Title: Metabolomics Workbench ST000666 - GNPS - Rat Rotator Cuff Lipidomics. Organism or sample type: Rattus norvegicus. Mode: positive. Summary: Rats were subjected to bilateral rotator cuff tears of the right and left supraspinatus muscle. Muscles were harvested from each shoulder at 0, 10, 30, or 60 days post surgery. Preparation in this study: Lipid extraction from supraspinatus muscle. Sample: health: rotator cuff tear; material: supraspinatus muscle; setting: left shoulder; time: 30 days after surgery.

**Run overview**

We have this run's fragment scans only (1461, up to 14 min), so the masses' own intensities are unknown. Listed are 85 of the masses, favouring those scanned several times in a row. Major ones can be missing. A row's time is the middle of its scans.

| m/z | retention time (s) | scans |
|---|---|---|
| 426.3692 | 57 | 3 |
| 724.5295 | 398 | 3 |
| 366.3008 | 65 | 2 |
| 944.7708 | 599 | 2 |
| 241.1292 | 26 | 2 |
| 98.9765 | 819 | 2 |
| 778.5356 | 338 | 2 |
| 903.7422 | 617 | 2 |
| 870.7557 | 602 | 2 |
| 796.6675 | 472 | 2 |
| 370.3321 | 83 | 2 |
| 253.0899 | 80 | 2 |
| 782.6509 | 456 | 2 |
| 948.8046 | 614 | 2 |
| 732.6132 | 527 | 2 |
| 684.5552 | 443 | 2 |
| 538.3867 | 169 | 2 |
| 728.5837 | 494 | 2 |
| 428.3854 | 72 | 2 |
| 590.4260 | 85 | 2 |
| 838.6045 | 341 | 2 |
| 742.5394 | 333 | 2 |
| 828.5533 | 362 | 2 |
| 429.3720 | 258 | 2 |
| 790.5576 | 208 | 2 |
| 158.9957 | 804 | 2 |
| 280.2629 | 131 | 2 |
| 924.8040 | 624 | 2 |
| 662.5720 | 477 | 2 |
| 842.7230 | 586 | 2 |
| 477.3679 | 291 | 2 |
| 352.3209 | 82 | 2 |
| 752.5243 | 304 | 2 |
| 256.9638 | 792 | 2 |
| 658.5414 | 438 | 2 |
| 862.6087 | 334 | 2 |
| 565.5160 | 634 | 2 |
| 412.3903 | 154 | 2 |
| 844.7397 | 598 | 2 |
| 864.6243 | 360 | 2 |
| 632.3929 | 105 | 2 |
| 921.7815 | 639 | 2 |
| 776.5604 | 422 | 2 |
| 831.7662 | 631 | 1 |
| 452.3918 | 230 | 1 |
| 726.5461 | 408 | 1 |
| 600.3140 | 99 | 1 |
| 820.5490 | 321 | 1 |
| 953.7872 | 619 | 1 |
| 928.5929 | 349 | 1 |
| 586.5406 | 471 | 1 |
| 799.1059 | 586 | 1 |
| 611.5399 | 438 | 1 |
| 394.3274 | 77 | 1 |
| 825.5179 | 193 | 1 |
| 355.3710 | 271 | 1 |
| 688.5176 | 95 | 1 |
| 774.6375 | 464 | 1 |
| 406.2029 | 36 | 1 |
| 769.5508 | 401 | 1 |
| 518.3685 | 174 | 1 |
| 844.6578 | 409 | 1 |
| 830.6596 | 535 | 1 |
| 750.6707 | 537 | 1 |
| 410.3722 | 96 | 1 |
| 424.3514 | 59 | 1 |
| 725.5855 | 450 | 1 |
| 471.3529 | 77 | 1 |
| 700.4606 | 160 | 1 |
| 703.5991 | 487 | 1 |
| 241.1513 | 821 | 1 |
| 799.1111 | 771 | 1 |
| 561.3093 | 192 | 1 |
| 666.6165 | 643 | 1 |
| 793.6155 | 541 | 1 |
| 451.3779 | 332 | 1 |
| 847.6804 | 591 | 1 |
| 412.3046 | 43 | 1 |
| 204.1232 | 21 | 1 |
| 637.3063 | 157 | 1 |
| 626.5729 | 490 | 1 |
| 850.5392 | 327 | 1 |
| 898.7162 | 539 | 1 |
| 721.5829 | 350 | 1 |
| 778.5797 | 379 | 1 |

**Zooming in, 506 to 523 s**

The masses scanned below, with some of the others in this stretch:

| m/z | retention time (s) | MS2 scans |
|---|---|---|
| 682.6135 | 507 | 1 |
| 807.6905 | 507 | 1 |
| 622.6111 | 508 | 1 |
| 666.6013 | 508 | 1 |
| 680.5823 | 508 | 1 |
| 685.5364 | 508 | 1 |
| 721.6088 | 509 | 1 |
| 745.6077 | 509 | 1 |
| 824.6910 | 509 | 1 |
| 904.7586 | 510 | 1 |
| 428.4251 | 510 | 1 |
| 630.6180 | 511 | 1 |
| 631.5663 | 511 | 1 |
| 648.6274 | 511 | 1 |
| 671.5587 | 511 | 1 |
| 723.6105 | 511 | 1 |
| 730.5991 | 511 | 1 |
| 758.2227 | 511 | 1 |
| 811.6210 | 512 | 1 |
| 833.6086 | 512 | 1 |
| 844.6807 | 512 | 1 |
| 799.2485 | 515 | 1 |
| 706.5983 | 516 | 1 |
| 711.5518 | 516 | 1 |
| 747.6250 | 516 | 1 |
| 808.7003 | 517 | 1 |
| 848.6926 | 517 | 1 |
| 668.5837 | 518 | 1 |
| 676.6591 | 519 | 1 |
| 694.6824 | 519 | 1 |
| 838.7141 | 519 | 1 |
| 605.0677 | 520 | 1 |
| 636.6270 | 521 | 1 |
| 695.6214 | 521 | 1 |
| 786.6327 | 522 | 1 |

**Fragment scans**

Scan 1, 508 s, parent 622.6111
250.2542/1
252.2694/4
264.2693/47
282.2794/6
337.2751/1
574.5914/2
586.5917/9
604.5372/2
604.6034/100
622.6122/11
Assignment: Level 3: Cer 18:1;O2/22:0 | C40H79NO3 | [M+H]+. Double-bond positions are not determined.

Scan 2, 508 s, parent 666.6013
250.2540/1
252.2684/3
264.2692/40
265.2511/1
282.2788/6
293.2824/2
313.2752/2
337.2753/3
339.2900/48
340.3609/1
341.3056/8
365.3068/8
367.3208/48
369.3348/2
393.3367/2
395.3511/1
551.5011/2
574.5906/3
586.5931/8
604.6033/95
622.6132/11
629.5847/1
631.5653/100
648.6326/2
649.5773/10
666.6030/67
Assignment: The ion is C41H80NO5+. Confidence 1.00. Class: Glycerolipids.

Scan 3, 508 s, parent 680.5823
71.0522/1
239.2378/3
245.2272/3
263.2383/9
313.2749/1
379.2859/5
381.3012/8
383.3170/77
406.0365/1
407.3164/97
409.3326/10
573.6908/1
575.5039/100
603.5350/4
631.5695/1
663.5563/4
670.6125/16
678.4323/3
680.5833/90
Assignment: Ion C41H78NO6+, likely [M+NH4]+ of C41H74O6; structure open. Confidence 1.00. Class: Glycerolipids.

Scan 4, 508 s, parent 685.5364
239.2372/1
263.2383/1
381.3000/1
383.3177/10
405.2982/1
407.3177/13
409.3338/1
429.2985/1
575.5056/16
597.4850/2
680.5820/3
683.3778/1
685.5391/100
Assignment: Appears at about the same time as scan 3, and the two masses fit one molecule, C41H74O6, as [M+NH4]+ there and [M+Na]+ here. The ion is then C41H74NaO6+.

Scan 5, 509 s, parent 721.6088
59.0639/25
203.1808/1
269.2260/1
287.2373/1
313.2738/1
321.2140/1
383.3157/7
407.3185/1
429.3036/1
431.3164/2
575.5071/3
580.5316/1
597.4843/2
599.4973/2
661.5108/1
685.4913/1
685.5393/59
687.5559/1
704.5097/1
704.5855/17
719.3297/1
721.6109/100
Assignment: The ion is C43H81N2O6+. Another ion of the same compound would help confirm this.

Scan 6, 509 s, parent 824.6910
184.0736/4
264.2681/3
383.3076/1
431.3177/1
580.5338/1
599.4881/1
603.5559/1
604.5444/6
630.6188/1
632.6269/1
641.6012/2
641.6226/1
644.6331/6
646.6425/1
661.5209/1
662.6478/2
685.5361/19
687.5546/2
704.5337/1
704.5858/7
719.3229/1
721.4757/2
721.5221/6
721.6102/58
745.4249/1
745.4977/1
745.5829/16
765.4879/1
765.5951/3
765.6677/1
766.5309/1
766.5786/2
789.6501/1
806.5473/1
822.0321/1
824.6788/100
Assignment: Best ion formula, uncertain: C49H95NO6P+. Another ion of the same compound would help confirm this. Confidence 0.57.

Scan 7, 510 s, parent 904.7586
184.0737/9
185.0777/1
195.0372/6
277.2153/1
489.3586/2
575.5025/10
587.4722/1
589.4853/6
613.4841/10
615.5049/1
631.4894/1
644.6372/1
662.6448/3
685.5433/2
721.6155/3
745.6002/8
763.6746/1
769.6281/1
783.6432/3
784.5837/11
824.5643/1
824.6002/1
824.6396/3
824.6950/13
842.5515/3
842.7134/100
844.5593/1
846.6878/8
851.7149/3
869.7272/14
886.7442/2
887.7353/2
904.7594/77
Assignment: The ion is C55H102NO8+. A better scan would help confirm this.

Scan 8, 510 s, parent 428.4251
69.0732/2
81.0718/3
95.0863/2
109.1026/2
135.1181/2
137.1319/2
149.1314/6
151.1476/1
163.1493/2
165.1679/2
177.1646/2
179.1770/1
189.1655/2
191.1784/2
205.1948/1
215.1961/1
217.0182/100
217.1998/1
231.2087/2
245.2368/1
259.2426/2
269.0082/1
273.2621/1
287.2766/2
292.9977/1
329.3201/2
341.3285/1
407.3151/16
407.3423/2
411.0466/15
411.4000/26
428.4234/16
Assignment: Mass differences fit NH3 to 411.4000. The ion is C30H54N+. A better scan would help confirm this. Some main peaks are unassigned, so the spectrum may be mixed.

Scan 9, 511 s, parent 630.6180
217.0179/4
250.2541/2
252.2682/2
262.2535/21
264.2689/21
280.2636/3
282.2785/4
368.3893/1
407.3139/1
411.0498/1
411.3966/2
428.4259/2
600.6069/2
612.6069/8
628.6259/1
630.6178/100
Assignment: The ion is C42H80NO2+. Confidence 1.00. Class: Sphingolipids.

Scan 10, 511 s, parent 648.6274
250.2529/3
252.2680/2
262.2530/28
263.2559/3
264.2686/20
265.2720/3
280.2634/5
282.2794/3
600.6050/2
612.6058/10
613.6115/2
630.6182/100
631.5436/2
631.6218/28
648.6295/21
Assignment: Ion C42H82NO3+, likely [M+H]+ of C42H81NO3; structure open. Confidence 0.97. Class: Sphingolipids.

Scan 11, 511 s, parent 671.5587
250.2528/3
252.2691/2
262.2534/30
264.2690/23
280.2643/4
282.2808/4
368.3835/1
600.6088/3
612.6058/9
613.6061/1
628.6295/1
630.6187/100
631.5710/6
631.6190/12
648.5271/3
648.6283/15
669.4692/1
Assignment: The ion is C41H76NaO5+. Another ion of the same compound would help confirm this. Some main peaks are unassigned, so the spectrum may be mixed.

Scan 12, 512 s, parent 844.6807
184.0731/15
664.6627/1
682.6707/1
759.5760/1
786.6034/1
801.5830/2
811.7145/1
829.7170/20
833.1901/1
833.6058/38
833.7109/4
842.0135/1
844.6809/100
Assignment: Best ion formula, uncertain: C48H95NO8P+.

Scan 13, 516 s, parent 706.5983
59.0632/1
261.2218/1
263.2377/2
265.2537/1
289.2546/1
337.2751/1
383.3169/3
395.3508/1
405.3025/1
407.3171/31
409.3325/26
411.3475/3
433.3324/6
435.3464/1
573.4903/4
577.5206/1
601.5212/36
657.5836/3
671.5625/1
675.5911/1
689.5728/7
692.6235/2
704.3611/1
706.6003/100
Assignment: Ion C43H80NO6+, likely [M+NH4]+ of C43H76O6; structure open. Confidence 0.98. Class: Glycerolipids.

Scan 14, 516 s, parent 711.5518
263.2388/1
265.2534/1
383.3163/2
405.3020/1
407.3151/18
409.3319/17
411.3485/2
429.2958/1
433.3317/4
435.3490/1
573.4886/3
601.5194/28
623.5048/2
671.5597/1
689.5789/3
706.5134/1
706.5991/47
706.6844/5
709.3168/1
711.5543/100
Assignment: Comes out with scan 13, and the two masses fit one molecule, C43H76O6, as [M+NH4]+ there and [M+Na]+ here. So this ion is probably C43H76NaO6+.

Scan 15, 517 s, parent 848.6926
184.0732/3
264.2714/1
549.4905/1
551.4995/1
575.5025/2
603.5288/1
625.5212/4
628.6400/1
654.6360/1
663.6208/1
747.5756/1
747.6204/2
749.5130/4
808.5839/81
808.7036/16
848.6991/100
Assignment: Best ion formula, uncertain: C49H95NNaO8+. Another ion of the same compound would help confirm this.

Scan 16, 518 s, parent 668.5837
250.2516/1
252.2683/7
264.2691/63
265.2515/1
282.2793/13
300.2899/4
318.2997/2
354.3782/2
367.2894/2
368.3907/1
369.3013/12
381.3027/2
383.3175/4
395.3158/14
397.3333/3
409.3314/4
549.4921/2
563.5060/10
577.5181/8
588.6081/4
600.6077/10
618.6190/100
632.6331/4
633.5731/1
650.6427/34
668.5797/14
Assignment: The ion is C40H78NO6+. A better scan would help confirm this.

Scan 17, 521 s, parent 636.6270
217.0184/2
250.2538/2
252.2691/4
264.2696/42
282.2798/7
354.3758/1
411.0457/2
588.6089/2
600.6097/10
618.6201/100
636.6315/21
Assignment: The fragments point to ceramide: Cer 18:1;O2/23:0, C41H81NO3, [M+H]+. Double-bond positions are not determined.

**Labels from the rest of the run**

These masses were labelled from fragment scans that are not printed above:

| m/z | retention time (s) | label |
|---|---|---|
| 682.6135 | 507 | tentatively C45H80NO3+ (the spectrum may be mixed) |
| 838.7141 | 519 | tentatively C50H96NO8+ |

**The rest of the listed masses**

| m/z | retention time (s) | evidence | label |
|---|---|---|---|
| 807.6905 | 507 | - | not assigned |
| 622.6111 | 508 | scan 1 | Cer 18:1;O2/22:0, C40H79NO3 [M+H]+ |
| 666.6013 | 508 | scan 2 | C41H80NO5+ |
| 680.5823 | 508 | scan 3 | probably C41H74O6 [M+NH4]+ |
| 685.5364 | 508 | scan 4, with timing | probably [M+Na]+ of the molecule that gives 680.5823 (C41H74O6) |
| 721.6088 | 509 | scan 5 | probably C43H81N2O6+ |
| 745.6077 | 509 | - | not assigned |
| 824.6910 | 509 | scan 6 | tentatively C49H95NO6P+ |
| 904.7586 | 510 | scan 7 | probably C55H102NO8+ |
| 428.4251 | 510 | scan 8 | probably C30H54N+ (the spectrum may be mixed) |
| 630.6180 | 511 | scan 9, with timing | probably [M+H-H2O]+ of the molecule that gives 648.6274 (C42H81NO3) |
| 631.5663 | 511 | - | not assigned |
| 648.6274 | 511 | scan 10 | probably C42H81NO3 [M+H]+ |
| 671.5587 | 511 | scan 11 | probably C41H76NaO5+ (the spectrum may be mixed) |
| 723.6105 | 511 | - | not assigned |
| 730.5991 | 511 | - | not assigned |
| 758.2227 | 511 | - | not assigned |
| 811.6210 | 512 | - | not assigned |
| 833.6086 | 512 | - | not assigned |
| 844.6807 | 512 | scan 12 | tentatively C48H95NO8P+ |
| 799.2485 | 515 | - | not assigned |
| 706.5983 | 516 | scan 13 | probably C43H76O6 [M+NH4]+ |
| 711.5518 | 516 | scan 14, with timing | probably [M+Na]+ of the molecule that gives 706.5983 (C43H76O6) |
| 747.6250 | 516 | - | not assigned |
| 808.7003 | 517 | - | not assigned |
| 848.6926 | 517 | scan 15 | tentatively C49H95NNaO8+ |
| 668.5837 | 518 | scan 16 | probably C40H78NO6+ |
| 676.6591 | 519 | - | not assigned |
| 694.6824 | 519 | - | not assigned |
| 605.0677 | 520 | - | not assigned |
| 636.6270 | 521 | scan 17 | Cer 18:1;O2/23:0, C41H81NO3 [M+H]+ |
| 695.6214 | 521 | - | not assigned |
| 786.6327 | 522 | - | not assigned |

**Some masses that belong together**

- At 508 s, 2 masses probably come from one molecule, C41H74O6: 680.5823 [M+NH4]+ and 685.5364 [M+Na]+.
- At 511 s, 2 masses probably come from one molecule, C42H81NO3: 648.6274 [M+H]+ and 630.6180 [M+H-H2O]+.
- At 516 s, 2 masses probably come from one molecule, C43H76O6: 706.5983 [M+NH4]+ and 711.5518 [M+Na]+.